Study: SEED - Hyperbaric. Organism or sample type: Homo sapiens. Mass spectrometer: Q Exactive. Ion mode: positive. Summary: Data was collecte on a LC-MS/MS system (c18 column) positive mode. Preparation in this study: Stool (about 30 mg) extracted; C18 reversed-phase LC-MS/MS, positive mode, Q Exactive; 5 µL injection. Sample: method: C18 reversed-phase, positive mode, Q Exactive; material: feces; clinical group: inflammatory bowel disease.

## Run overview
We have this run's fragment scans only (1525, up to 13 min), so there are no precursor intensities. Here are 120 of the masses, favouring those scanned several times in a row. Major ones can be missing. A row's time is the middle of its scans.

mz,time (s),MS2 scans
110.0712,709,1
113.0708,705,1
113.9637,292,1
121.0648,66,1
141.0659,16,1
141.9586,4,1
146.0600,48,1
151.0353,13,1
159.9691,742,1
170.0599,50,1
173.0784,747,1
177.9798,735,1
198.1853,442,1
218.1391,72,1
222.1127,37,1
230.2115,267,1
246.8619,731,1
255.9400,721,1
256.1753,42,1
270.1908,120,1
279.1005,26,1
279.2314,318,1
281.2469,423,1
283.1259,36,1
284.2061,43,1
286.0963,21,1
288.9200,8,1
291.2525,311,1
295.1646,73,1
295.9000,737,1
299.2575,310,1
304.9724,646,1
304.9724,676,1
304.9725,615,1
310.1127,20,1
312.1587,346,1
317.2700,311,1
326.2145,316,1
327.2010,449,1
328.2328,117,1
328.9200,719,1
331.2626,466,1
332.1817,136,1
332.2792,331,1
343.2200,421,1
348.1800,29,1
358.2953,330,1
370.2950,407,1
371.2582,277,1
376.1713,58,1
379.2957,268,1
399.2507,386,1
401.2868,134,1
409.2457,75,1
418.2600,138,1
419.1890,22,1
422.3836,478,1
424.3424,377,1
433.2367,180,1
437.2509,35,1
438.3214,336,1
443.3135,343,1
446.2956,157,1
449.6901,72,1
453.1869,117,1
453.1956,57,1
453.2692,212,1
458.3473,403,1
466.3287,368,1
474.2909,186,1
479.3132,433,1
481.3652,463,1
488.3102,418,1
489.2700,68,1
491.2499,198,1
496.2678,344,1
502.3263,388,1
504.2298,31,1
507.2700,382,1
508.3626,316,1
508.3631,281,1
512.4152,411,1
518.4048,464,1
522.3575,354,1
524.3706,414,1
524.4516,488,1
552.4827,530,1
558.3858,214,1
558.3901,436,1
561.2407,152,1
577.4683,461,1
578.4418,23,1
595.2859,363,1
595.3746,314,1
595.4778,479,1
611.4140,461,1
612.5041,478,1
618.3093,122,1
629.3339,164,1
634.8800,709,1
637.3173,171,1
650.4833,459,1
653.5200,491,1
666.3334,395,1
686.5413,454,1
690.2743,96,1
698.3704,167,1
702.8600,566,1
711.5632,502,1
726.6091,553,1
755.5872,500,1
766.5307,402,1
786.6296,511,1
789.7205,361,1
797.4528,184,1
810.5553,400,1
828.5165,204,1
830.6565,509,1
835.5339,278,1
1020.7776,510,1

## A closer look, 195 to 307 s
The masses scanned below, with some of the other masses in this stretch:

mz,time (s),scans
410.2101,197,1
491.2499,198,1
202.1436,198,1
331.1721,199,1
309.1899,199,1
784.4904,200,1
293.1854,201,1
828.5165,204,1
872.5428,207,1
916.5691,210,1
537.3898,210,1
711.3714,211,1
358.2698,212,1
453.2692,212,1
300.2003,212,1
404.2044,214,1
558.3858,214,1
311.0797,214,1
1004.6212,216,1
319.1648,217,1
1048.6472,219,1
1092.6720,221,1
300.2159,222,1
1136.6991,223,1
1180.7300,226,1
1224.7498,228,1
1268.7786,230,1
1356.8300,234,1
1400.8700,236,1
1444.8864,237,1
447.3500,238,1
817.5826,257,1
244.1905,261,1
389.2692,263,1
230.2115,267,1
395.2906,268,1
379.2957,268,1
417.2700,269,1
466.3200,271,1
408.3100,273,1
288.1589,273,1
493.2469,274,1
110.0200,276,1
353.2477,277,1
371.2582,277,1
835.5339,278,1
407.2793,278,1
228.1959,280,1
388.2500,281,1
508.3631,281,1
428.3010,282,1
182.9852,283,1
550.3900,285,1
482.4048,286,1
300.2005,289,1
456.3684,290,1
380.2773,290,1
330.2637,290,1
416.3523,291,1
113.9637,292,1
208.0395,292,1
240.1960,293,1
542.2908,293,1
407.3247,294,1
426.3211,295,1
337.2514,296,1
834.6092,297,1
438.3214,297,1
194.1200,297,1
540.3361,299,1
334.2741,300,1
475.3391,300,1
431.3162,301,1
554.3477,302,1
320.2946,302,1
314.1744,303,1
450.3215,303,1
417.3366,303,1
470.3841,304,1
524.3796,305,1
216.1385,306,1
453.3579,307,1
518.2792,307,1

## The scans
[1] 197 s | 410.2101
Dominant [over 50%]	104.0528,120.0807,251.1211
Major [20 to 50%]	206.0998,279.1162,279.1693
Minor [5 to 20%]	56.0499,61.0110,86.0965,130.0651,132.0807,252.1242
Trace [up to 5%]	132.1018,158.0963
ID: Tentatively Met-Phe-Leu, CSCCC(N)C(=O)NC(Cc1ccccc1)C(=O)NC(CC(C)C)C(=O)O or a related isomer (C20H31N3O4S, [M+H]+). Confidence 0.54.
Assigned peaks:
- 279.1693: C15H23N2O3+
- 279.1162: C14H19N2O2S+
- 251.1211: C13H19N2OS+
- 206.0998: C12H16NS+
- 158.0963: C11H12N+
- 132.1018: C6H14NO2+
- 132.0807: C9H10N+
- 130.0651: C9H8N+
- 120.0807: C8H10N+
- 104.0528: C4H10NS+
- 86.0965: C5H12N+
- 61.0110: C2H5S+
- 56.0499: C3H6N+

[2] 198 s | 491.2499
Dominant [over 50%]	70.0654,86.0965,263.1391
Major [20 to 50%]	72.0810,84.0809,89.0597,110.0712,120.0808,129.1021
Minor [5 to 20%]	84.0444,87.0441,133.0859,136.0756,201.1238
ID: Ion C24H35N4O7+, likely [M+H]+ of C24H34N4O7; structure open. Confidence 0.83.
Possible structures for C24H34N4O7 [M+H]+ (probability):
- CCC(C)C(NC(=O)C(N)CC(=O)O)C(=O)N1CCCC1C(=O)NC(Cc1ccccc1)C(=O)O, p=7%
- CC(C)CC(N)C(=O)NC(CC(=O)O)C(=O)N1CCCC1C(=O)NC(Cc1ccccc1)C(=O)O (in silico), p=3%
- none of these, p=90%
Assigned peaks:
- 263.1391: C14H19N2O3+
- 201.1238: C9H17N2O3+
- 136.0756: C8H10NO+
- 129.1021: C6H13N2O+
- 120.0808: C8H10N+
- 110.0712: C5H8N3+
- 87.0441: C4H7O2+
- 86.0965: C5H12N+
- 84.0809: C5H10N+
- 84.0444: C4H6NO+
- 72.0810: C4H10N+
- 70.0654: C4H8N+

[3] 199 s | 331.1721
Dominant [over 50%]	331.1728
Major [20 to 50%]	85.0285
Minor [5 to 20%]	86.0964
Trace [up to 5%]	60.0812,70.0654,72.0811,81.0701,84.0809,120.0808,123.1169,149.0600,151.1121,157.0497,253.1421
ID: By mass alone: 123.1169 C9H15+, 120.0808 C8H10N+, 86.0964 C5H12N+, 85.0285 C4H5O2+, 84.0809 C5H10N+, 81.0701 C6H9+, 72.0811 C4H10N+, 70.0654 C4H8N+, 60.0812 C3H10N+.

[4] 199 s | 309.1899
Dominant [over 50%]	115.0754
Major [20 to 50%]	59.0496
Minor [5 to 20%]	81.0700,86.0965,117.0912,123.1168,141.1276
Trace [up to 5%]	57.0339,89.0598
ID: Tentative formulas, best first: C14H29O7+, score 0.39. By mass alone: 141.1276 C9H17O+, 123.1168 C9H15+, 117.0912 C6H13O2+, 115.0754 C6H11O2+, 86.0965 C5H12N+, 81.0700 C6H9+, 59.0496 C3H7O+.

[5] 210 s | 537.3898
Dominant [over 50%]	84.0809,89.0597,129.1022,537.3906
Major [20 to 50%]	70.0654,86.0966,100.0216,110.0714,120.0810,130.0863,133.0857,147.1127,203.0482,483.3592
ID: Likely Lys-CA, CC(CCC(=O)NC(CCCCN)C(=O)O)C1CCC2C3C(O)CC4CC(O)CCC4(C)C3CC(O)C12C or a close isomer (C30H52N2O6, [M+H]+). Confidence 0.88. Class: Steroids and steroid derivatives.
Possible structures for C30H52N2O6 [M+H]+ (probability):
- Lys-CA, CC(CCC(=O)NC(CCCCN)C(=O)O)C1CCC2C3C(O)CC4CC(O)CCC4(C)C3CC(O)C12C, p=10%
- none of these, p=90%
Assigned peaks:
- 537.3906: C30H53N2O6+ (precursor)
- 483.3592: C30H47N2O3+
- 147.1127: C6H15N2O2+
- 130.0863: C6H12NO2+
- 129.1022: C6H13N2O+
- 120.0810: C8H10N+
- 86.0966: C5H12N+
- 84.0809: C5H10N+
- 70.0654: C4H8N+

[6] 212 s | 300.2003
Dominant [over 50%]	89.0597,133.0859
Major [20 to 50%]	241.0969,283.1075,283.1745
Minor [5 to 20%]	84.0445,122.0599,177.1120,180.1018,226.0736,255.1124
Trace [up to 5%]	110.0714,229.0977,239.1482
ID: Likely Hexaethylene glycol, OCCOCCOCCOCCOCCOCCO or a close isomer (C12H26O7, [M+NH4]+). Confidence 0.89. Class: Organooxygen compounds.
Possible structures for C12H26O7 [M+NH4]+ (probability):
- Hexaethylene glycol, OCCOCCOCCOCCOCCOCCO, p=45%
- none of these, p=55%
Assigned peaks:
- 283.1745: C12H27O7+
- 133.0859: C6H13O3+
- 89.0597: C4H9O2+

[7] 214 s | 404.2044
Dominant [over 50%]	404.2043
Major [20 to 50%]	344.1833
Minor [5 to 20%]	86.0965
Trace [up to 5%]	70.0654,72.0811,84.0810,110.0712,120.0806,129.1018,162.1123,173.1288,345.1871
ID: Ion C20H31NNaO6+, likely [M+Na]+ of C20H31NO6; structure open. Confidence 0.77.
Assigned peaks:
- 404.2043: C20H31NNaO6+ (precursor)
- 344.1833: C18H27NNaO4+
- 162.1123: C7H16NO3+
- 120.0806: C8H10N+
- 86.0965: C5H12N+
- 84.0810: C5H10N+
- 72.0811: C4H10N+
- 70.0654: C4H8N+

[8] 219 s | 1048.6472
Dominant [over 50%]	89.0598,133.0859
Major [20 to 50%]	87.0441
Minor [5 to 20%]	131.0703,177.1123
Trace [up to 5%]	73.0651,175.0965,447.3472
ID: [M+NH4]+ of C46H94O24; best candidate, uncertain: OCCOCCOCCOCCOCCOCCOCCOCCOCCOCCOCCOCCOCCOCCOCCOCCOCCOCCOCCOCCOCCOCCOCCO. Confidence 0.67.
Possible structures for C46H94O24 [M+NH4]+ (probability):
- OCCOCCOCCOCCOCCOCCOCCOCCOCCOCCOCCOCCOCCOCCOCCOCCOCCOCCOCCOCCOCCOCCOCCO, p=67%
- none of these, p=33%
Assigned peaks:
- 177.1123: C8H17O4+
- 133.0859: C6H13O3+
- 131.0703: C6H11O3+
- 89.0598: C4H9O2+
- 87.0441: C4H7O2+
- 73.0651: C4H9O+

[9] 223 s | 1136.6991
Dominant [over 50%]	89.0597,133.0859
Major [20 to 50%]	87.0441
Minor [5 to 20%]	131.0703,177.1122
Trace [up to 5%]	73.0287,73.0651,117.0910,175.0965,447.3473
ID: [M+NH4]+ of C50H102O26; best candidate, uncertain: OCCOCCOCCOCCOCCOCCOCCOCCOCCOCCOCCOCCOCCOCCOCCOCCOCCOCCOCCOCCOCCOCCOCCOCCOCCO. Confidence 0.67.
Possible structures for C50H102O26 [M+NH4]+ (probability):
- OCCOCCOCCOCCOCCOCCOCCOCCOCCOCCOCCOCCOCCOCCOCCOCCOCCOCCOCCOCCOCCOCCOCCOCCOCCO, p=67%
- none of these, p=33%
Assigned peaks:
- 177.1122: C8H17O4+
- 133.0859: C6H13O3+
- 131.0703: C6H11O3+
- 89.0597: C4H9O2+
- 87.0441: C4H7O2+
- 73.0651: C4H9O+

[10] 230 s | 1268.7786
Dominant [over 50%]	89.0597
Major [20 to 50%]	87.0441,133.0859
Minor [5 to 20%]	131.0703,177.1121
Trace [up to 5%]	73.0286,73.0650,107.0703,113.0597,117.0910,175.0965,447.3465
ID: [M+NH4]+ of C56H114O29; best candidate, uncertain: OCCOCCOCCOCCOCCOCCOCCOCCOCCOCCOCCOCCOCCOCCOCCOCCOCCOCCOCCOCCOCCOCCOCCOCCOCCOCCOCCOCCO. Confidence 0.51.
Possible structures for C56H114O29 [M+NH4]+ (probability):
- OCCOCCOCCOCCOCCOCCOCCOCCOCCOCCOCCOCCOCCOCCOCCOCCOCCOCCOCCOCCOCCOCCOCCOCCOCCOCCOCCOCCO, p=51%
- none of these, p=49%
Assigned peaks:
- 177.1121: C8H17O4+
- 133.0859: C6H13O3+
- 131.0703: C6H11O3+
- 89.0597: C4H9O2+
- 87.0441: C4H7O2+
- 73.0650: C4H9O+

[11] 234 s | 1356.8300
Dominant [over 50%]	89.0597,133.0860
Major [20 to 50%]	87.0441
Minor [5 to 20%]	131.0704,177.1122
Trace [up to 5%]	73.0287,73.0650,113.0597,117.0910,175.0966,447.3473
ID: Best ion formula, uncertain: C60H126NO31+. Confidence 0.61.
Possible structures for C60H122O31 [M+NH4]+ (probability):
- OCCOCCOCCOCCOCCOCCOCCOCCOCCOCCOCCOCCOCCOCCOCCOCCOCCOCCOCCOCCOCCOCCOCCOCCOCCOCCOCCOCCOCCOCCO, p=44%
- none of these, p=56%
Assigned peaks:
- 447.3473: C28H47O4+
- 177.1122: C8H17O4+
- 133.0860: C6H13O3+
- 131.0704: C6H11O3+
- 117.0910: C6H13O2+
- 89.0597: C4H9O2+
- 87.0441: C4H7O2+
- 73.0650: C4H9O+

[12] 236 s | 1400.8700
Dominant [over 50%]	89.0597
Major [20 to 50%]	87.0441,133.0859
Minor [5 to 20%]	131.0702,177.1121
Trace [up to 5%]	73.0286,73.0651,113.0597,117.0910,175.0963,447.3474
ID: By mass alone: 133.0859 C6H13O3+, 131.0702 C6H11O3+, 89.0597 C4H9O2+, 87.0441 C4H7O2+.

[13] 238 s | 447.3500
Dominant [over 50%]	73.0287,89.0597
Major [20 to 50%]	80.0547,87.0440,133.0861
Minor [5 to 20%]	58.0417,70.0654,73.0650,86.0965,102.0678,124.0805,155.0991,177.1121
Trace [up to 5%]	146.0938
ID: By mass alone: 133.0861 C6H13O3+, 89.0597 C4H9O2+, 87.0440 C4H7O2+, 86.0965 C5H12N+, 73.0650 C4H9O+, 73.0287 C3H5O2+, 70.0654 C4H8N+.

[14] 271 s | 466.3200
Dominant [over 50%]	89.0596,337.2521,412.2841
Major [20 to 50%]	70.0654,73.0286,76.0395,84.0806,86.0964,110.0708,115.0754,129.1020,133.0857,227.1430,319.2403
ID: By mass alone: 133.0857 C6H13O3+, 115.0754 C6H11O2+, 110.0708 C5H8N3+, 89.0596 C4H9O2+, 86.0964 C5H12N+, 84.0806 C5H10N+, 76.0395 C2H6NO2+, 73.0286 C3H5O2+, 70.0654 C4H8N+.

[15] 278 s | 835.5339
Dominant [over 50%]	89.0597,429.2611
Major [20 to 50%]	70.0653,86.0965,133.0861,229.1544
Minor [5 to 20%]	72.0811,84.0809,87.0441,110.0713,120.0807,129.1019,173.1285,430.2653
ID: By mass alone: 173.1285 C8H17N2O2+, 133.0861 C6H13O3+, 120.0807 C8H10N+, 110.0713 C5H8N3+, 89.0597 C4H9O2+, 87.0441 C4H7O2+, 86.0965 C5H12N+, 84.0809 C5H10N+, 72.0811 C4H10N+, 70.0653 C4H8N+.

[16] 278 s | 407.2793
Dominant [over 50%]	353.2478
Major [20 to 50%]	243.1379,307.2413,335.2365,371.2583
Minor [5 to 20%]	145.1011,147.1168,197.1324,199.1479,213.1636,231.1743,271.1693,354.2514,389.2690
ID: C24H38O5, seen as [M+H]+. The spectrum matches 3-alpha-7-beta-12-keto, CC(CCC(=O)O)C1CCC2C3C(O)CC4CC(O)CCC4(C)C3CC(=O)C12C (MSI level 2). No standard was run, so an isomer is possible.
Assigned peaks:
- 389.2690: C24H37O4+
- 371.2583: C24H35O3+
- 353.2478: C24H33O2+
- 335.2365: C24H31O+
- 307.2413: C23H31+
- 231.1743: C16H23O+
- 213.1636: C16H21+
- 199.1479: C15H19+
- 197.1324: C15H17+
- 147.1168: C11H15+
- 145.1011: C11H13+

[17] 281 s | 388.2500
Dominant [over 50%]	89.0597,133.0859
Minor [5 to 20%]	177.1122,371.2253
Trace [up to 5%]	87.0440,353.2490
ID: Tentative formulas, best first: C20H38NO4S+, score 0.26. By mass alone: 133.0859 C6H13O3+, 89.0597 C4H9O2+.

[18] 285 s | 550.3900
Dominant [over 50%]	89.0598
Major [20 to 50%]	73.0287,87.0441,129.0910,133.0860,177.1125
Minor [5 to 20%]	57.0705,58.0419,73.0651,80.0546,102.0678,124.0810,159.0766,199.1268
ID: By mass alone: 159.0766 C6H11N2O3+, 133.0860 C6H13O3+, 129.0910 C7H13O2+, 89.0598 C4H9O2+, 87.0441 C4H7O2+, 73.0651 C4H9O+, 73.0287 C3H5O2+, 57.0705 C4H9+.

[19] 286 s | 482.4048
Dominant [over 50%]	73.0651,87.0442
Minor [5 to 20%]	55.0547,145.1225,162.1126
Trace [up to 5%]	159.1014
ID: Best ion formula, uncertain: C25H56NO7+. This spectrum alone may not be enough to confirm it. Confidence 0.70.
Possible structures for C25H52O7 [M+NH4]+ (probability):
- CCCCCCCCCCCCCOCCOCCOCCOCCOCCOCCO, p=17%
- CCCCCCCCCCCC(C)OCCOCCOCCOCCOCCOCCO (in silico), p=4%
- none of these, p=79%
Assigned peaks:
- 162.1126: C7H16NO3+
- 159.1014: C8H15O3+
- 145.1225: C8H17O2+
- 87.0442: C4H7O2+
- 73.0651: C4H9O+
- 55.0547: C4H7+

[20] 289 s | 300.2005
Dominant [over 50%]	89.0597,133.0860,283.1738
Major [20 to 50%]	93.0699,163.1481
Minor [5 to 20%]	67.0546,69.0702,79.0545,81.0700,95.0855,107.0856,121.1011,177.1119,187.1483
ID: Best ion formula, uncertain: C16H30NO2S+. A better scan would help confirm this. Confidence 0.76.
Assigned peaks:
- 283.1738: C16H27O2S+
- 187.1483: C14H19+
- 163.1481: C12H19+
- 121.1011: C9H13+
- 107.0856: C8H11+
- 95.0855: C7H11+
- 93.0699: C7H9+
- 81.0700: C6H9+
- 79.0545: C6H7+
- 69.0702: C5H9+
- 67.0546: C5H7+

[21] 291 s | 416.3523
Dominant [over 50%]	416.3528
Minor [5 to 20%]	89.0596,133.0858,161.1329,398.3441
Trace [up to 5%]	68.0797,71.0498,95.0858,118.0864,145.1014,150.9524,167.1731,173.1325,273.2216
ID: Ion C27H46NO2+, likely [M+H]+ of C27H45NO2; structure open. Confidence 0.85.
Possible structures for C27H45NO2 [M+H]+ (probability):
- Tomatidine, CC1CCC2(NC1)OC1CC3C4CCC5CC(O)CCC5(C)C4CCC3(C)C1C2C, p=33%
- Teinemine, CC1CCC(C(C)C2C(O)CC3C4CC=C5CC(O)CCC5(C)C4CCC32C)NC1, p=12%
- CC1CCC(C(C)C2C(O)CC3C4CCC5=CC(O)CCC5(C)C4CCC32C)NC1, p=9%
- Stenophylline B, CC1CCC(C(C)(O)C2CCC3C4CC=C5CC(O)CCC5(C)C4CCC32C)NC1, p=4%
- none of these, p=42%
Assigned peaks:
- 416.3528: C27H46NO2+ (precursor)
- 273.2216: C19H29O+
- 173.1325: C13H17+
- 161.1329: C12H17+
- 145.1014: C11H13+
- 118.0864: C5H12NO2+
- 95.0858: C7H11+
- 71.0498: C4H7O+

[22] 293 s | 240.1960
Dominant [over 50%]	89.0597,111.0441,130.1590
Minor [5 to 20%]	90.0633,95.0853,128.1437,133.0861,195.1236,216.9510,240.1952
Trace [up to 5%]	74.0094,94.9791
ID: Ion C14H26NO2+, likely [M+H]+ of C14H25NO2; structure open. Confidence 0.87.
Possible structures for C14H25NO2 [M+H]+ (probability):
- [5-[(octylamino)methyl]furan-2-yl]methanol, CCCCCCCCNCc1ccc(CO)o1, p=45%
- [5-[(dibutylamino)methyl]furan-2-yl]methanol, CCCCN(CCCC)Cc1ccc(CO)o1, p=24%
- [5-[[bis(2-methylpropyl)amino]methyl]furan-2-yl]methanol, CC(C)CN(Cc1ccc(CO)o1)CC(C)C, p=4%
- none of these, p=27%
Assigned peaks:
- 240.1952: C14H26NO2+ (precursor)
- 130.1590: C8H20N+
- 128.1437: C8H18N+
- 111.0441: C6H7O2+
- 95.0853: C7H11+

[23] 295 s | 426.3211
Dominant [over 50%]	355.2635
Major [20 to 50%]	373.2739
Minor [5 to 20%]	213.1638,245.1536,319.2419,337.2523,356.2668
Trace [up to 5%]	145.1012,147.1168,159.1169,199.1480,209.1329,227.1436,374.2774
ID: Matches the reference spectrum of cholic acid. Formula C24H40O5, ion [M+NH4]+, structure CC(CCC(=O)O)C1CCC2C3C(O)CC4CC(O)CCC4(C)C3CC(O)C12C.
Assigned peaks:
- 373.2739: C24H37O3+
- 355.2635: C24H35O2+
- 337.2523: C24H33O+
- 227.1436: C16H19O+
- 213.1638: C16H21+
- 209.1329: C16H17+
- 199.1480: C15H19+
- 159.1169: C12H15+
- 147.1168: C11H15+
- 145.1012: C11H13+

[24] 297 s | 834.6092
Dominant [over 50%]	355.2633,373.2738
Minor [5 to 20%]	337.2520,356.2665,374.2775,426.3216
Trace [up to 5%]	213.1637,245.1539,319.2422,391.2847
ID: Elutes with scan 23, and the two masses fit one molecule, C24H40O5, as [M+NH4]+ there and [2M+NH4]+ here. That would make the ion C48H84NO10+.
Assigned peaks:
- 426.3216: C24H44NO5+
- 373.2738: C24H37O3+
- 355.2633: C24H35O2+
- 337.2520: C24H33O+

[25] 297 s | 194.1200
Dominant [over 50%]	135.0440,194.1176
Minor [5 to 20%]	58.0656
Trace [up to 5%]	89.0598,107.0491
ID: Ion C11H16NO2+, likely [M+H]+ of C11H15NO2; structure open. Confidence 0.84.
Possible structures for C11H15NO2 [M+H]+ (probability):
- Butyl 4-aminobenzoate, CCCCOC(=O)c1ccc(N)cc1, p=20%
- pentyl pyridine-4-carboxylate, CCCCCOC(=O)c1ccncc1, p=4%
- none of these, p=76%
Assigned peaks:
- 194.1176: C11H16NO2+ (precursor)
- 135.0440: C8H7O2+
- 107.0491: C7H7O+
- 58.0656: C3H8N+

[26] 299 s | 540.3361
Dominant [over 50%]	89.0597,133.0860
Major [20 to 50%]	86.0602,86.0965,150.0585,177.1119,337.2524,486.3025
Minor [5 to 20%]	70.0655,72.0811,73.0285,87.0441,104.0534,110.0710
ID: Ion C29H50NO6S+, likely [M+H]+ of C29H49NO6S; structure open. A better scan would help confirm this. Confidence 0.71.
Assigned peaks:
- 486.3025: C29H44NO3S+
- 150.0585: C5H12NO2S+
- 104.0534: C4H10NS+
- 87.0441: C4H7O2+
- 86.0965: C5H12N+
- 86.0602: C4H8NO+
- 73.0285: C3H5O2+
- 72.0811: C4H10N+
- 70.0655: C4H8N+

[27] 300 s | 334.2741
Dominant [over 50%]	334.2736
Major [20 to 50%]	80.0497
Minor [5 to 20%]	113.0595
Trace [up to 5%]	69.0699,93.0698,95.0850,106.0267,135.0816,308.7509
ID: Tentatively 16-pyridin-1-ium-1-ylhexadecanoic acid, O=C(O)CCCCCCCCCCCCCCC[n+]1ccccc1 or a related isomer (C21H36NO2, [M]+). Confidence 0.61.
Assigned peaks:
- 334.2736: C21H36NO2+ (precursor)
- 113.0595: C6H9O2+
- 93.0698: C7H9+
- 80.0497: C5H6N+
- 69.0699: C5H9+

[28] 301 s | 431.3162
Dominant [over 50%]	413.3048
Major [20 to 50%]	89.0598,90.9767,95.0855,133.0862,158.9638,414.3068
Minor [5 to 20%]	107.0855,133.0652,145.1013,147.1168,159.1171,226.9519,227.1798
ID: The ion is C27H43O4+. Confidence 1.00. Class: Steroids and steroid derivatives.
Possible structures (probability):
- CC(CCCC(C)(O)C(=O)O)C1CCC2C3C(O)CC4CC(O)CCC4(C)C3CC(O)C12C as [M+H-2H2O]+, p=12%
- CC(=CCCC(C)C1CCC2C3C(O)CC4CC(O)CCC4(C)C3CC(O)C12C)C(=O)O as [M+H-H2O]+, p=4%
- CC(CCC(O)C(C)C(=O)O)C1CCC2C3C(O)CC4CC(O)CCC4(C)C3CC(O)C12C as [M+H-2H2O]+, p=3%
- none of these, p=81%
Assigned peaks:
- 413.3048: C27H41O3+
- 227.1798: C17H23+
- 159.1171: C12H15+
- 147.1168: C11H15+
- 145.1013: C11H13+
- 133.0652: C9H9O+
- 107.0855: C8H11+
- 95.0855: C7H11+

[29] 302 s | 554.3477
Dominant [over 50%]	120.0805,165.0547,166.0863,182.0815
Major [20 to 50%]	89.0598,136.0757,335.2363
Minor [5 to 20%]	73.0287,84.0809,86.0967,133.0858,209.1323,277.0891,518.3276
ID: Best ion formula, uncertain: C33H48NO6+. Confidence 0.80. Class: Steroids and steroid derivatives.
Assigned peaks:
- 518.3276: C33H44NO4+
- 335.2363: C24H31O+
- 277.0891: C21H11N+•
- 209.1323: C16H17+
- 182.0815: C9H12NO3+
- 166.0863: C9H12NO2+
- 165.0547: C9H9O3+
- 136.0757: C8H10NO+
- 120.0805: C8H10N+
- 86.0967: C5H12N+
- 84.0809: C5H10N+
- 73.0287: C3H5O2+

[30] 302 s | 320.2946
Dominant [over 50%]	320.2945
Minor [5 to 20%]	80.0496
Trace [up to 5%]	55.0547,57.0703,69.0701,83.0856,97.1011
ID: Ion C21H38NO+, likely [M]+ of C21H38NO; structure open. Confidence 0.85.
Possible structures for C21H38NO [M]+ (probability):
- 16-pyridin-1-ium-1-ylhexadecan-1-ol, OCCCCCCCCCCCCCCCC[n+]1ccccc1, p=16%
- none of these, p=84%
Assigned peaks:
- 320.2945: C21H38NO+ (precursor)
- 97.1011: C7H13+
- 83.0856: C6H11+
- 80.0496: C5H6N+
- 69.0701: C5H9+
- 57.0703: C4H9+
- 55.0547: C4H7+

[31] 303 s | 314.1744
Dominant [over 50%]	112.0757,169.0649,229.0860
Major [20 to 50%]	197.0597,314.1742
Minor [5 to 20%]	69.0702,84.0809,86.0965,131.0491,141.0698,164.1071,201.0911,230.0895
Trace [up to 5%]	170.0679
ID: The ion is C19H24NO3+. Confidence 1.00. Class: Phenols.
Assigned peaks:
- 314.1742: C19H24NO3+ (precursor)
- 229.0860: C14H13O3+
- 201.0911: C13H13O2+
- 197.0597: C13H9O2+
- 169.0649: C12H9O+
- 164.1071: C10H14NO+
- 141.0698: C11H9+
- 131.0491: C9H7O+
- 112.0757: C6H10NO+
- 86.0965: C5H12N+
- 84.0809: C5H10N+
- 69.0702: C5H9+

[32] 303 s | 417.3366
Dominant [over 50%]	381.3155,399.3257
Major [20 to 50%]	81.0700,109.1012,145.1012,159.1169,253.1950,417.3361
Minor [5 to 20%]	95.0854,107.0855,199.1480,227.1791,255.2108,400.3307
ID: The ion is C27H45O3+. Confidence 1.00. Class: Steroids and steroid derivatives.
Assigned peaks:
- 417.3361: C27H45O3+ (precursor)
- 399.3257: C27H43O2+
- 381.3155: C27H41O+
- 255.2108: C19H27+
- 227.1791: C17H23+
- 199.1480: C15H19+
- 159.1169: C12H15+
- 145.1012: C11H13+
- 109.1012: C8H13+
- 107.0855: C8H11+
- 95.0854: C7H11+
- 81.0700: C6H9+

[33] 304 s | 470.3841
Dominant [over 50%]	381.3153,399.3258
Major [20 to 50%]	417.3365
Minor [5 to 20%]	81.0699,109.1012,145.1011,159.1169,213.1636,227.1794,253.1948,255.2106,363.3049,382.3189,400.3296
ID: Ion C27H52NO5+, likely [M+NH4]+ of C27H48O5; structure open. Confidence 0.99.
Possible structures for C27H48O5 [M+NH4]+ (probability):
- 5beta-Bufol, CC(CCCC(C)(O)CO)C1CCC2C3C(O)CC4CC(O)CCC4(C)C3CC(O)C12C, p=14%
- 5b-Cholestane-3a,7a,12a,24,25-pentol, CC(CCC(O)C(C)(C)O)C1CCC2C3C(O)CC4CC(O)CCC4(C)C3CC(O)C12C, p=8%
- 5b-Cholestane-3a,7a,12a,23R,25-pentol, CC(CC(O)CC(C)(C)O)C1CCC2C3C(O)CC4CC(O)CCC4(C)C3CC(O)C12C, p=5%
- 5beta-cholestane-3alpha,7alpha,12alpha,24,26-pentol, CC(CO)C(O)CCC(C)C1CCC2C3C(O)CC4CC(O)CCC4(C)C3CC(O)C12C, p=4%
- none of these, p=69%
Assigned peaks:
- 417.3365: C27H45O3+
- 399.3258: C27H43O2+
- 381.3153: C27H41O+
- 255.2106: C19H27+
- 253.1948: C19H25+
- 227.1794: C17H23+
- 213.1636: C16H21+
- 159.1169: C12H15+
- 145.1011: C11H13+
- 109.1012: C8H13+
- 81.0699: C6H9+

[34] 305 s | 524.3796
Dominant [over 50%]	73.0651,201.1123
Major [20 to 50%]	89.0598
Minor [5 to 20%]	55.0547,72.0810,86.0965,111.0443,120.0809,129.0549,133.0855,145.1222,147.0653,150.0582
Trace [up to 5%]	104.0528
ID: Tentative formulas, best first: C26H54NO9+, score 0.75. Under C26H54NO9+: fragments: 201.1123 C10H17O4+, 147.0653 C6H11O4+, 145.1222 C8H17O2+, 133.0855 C6H13O3+, 129.0549 C6H9O3+, 111.0443 C6H7O2+, 89.0598 C4H9O2+, 73.0651 C4H9O+, 55.0547 C4H7+.

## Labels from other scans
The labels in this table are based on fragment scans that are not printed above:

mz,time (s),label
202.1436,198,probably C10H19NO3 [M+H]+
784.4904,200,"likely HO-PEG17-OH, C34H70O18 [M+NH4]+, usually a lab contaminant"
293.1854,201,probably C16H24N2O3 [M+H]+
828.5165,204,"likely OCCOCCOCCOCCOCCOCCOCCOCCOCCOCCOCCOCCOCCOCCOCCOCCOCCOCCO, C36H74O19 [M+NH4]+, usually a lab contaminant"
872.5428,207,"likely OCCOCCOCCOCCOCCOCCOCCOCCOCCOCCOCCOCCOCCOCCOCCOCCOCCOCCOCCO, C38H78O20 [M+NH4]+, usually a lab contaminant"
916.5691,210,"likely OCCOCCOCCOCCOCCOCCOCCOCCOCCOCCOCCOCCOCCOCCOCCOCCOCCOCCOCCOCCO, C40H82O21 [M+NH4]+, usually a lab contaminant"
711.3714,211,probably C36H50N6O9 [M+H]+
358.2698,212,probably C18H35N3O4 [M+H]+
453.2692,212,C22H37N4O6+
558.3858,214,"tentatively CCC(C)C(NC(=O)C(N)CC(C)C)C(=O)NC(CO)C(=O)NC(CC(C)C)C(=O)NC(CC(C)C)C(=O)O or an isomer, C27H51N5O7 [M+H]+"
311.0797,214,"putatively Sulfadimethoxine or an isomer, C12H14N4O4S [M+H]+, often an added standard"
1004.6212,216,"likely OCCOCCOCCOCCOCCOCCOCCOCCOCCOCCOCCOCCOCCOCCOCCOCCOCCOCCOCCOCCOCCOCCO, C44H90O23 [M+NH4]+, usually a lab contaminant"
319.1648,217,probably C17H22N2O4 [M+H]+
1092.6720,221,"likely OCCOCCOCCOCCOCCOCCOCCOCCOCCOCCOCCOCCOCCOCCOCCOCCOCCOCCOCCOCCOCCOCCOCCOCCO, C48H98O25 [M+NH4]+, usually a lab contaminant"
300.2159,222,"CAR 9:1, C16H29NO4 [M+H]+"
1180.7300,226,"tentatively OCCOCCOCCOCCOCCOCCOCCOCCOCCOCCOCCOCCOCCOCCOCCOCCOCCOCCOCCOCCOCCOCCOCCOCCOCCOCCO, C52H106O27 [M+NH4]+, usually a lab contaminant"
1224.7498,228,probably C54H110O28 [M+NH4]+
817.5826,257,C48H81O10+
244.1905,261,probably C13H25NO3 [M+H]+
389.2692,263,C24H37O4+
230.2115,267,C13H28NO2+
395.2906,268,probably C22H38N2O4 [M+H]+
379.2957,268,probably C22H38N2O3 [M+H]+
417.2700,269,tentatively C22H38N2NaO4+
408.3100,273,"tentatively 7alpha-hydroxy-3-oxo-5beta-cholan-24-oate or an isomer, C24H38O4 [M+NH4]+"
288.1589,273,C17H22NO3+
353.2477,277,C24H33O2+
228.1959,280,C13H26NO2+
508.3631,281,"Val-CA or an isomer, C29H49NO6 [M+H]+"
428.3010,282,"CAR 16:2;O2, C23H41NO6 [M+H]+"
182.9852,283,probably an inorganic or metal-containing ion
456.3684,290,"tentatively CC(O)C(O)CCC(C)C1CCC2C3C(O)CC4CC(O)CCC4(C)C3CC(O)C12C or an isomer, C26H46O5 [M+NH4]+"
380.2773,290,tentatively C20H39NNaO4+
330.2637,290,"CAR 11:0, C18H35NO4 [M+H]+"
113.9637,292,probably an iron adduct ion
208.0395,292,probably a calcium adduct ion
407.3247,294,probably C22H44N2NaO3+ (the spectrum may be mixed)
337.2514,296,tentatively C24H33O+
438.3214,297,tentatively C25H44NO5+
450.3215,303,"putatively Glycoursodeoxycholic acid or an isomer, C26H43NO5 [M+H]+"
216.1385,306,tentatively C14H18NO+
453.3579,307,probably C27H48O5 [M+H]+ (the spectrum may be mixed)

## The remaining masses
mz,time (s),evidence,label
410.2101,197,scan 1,"tentatively Met-Phe-Leu or an isomer, C20H31N3O4S [M+H]+"
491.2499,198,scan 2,probably C24H34N4O7 [M+H]+
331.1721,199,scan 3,unlabelled
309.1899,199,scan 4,unlabelled
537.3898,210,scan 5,"likely Lys-CA or an isomer, C30H52N2O6 [M+H]+"
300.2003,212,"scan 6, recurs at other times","likely Hexaethylene glycol or an isomer, C12H26O7 [M+NH4]+, usually a lab contaminant (perhaps background, or a peak's tail)"
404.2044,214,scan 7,probably C20H31NO6 [M+Na]+
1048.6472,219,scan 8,"tentatively OCCOCCOCCOCCOCCOCCOCCOCCOCCOCCOCCOCCOCCOCCOCCOCCOCCOCCOCCOCCOCCOCCOCCO, C46H94O24 [M+NH4]+, usually a lab contaminant"
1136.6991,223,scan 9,"tentatively OCCOCCOCCOCCOCCOCCOCCOCCOCCOCCOCCOCCOCCOCCOCCOCCOCCOCCOCCOCCOCCOCCOCCOCCOCCO, C50H102O26 [M+NH4]+, usually a lab contaminant"
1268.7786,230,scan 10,"tentatively OCCOCCOCCOCCOCCOCCOCCOCCOCCOCCOCCOCCOCCOCCOCCOCCOCCOCCOCCOCCOCCOCCOCCOCCOCCOCCOCCOCCO, C56H114O29 [M+NH4]+, usually a lab contaminant"
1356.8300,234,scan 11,tentatively C60H126NO31+
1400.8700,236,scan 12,unlabelled
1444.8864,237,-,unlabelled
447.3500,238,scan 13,unlabelled
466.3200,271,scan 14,unlabelled
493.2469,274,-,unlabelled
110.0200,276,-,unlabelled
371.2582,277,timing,probably [M+H-2H2O]+ of the molecule that gives 407.2793 (putatively 3-alpha-7-beta-12-keto)
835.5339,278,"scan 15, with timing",probably [2M+Na]+ of the molecule that gives 407.2793 (putatively 3-alpha-7-beta-12-keto)
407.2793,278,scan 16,"putatively 3-alpha-7-beta-12-keto, C24H38O5 [M+H]+"
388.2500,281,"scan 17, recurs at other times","unlabelled (perhaps background, or a peak's tail)"
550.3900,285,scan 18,unlabelled
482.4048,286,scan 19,tentatively C25H56NO7+
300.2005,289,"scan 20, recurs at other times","tentatively C16H30NO2S+ (perhaps background, or a peak's tail)"
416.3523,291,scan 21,probably C27H45NO2 [M+H]+
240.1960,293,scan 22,probably C14H25NO2 [M+H]+
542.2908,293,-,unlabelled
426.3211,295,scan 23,"putatively cholic acid, C24H40O5 [M+NH4]+"
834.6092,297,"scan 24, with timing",probably [2M+NH4]+ of the molecule that gives 426.3211 (putatively cholic acid)
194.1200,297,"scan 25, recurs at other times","probably C11H15NO2 [M+H]+ (perhaps background, or a peak's tail)"
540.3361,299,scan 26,probably C29H49NO6S [M+H]+
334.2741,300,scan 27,"tentatively 16-pyridin-1-ium-1-ylhexadecanoic acid or an isomer, C21H36NO2 [M]+"
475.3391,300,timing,probably [M+Na]+ of the molecule that gives 470.3841 (C27H48O5)
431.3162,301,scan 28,C27H43O4+
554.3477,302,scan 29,tentatively C33H48NO6+
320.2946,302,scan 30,probably C21H38NO [M]+
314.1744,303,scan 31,C19H24NO3+
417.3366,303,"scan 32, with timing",probably [M+H-2H2O]+ of the molecule that gives 470.3841 (C27H48O5)
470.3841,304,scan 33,probably C27H48O5 [M+NH4]+
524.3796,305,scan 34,unlabelled
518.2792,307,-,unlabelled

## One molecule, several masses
- At 278 s, 3 masses probably come from one molecule, putatively 3-alpha-7-beta-12-keto (C24H38O5): 407.2793 [M+H]+, 371.2582 [M+H-2H2O]+ and 835.5339 [2M+Na]+.
- At 295 s, 2 masses probably come from one molecule, putatively cholic acid (C24H40O5): 426.3211 [M+NH4]+ and 834.6092 [2M+NH4]+.
- At 304 s, 3 masses probably come from one molecule, C27H48O5: 470.3841 [M+NH4]+, 475.3391 [M+Na]+ and 417.3366 [M+H-2H2O]+.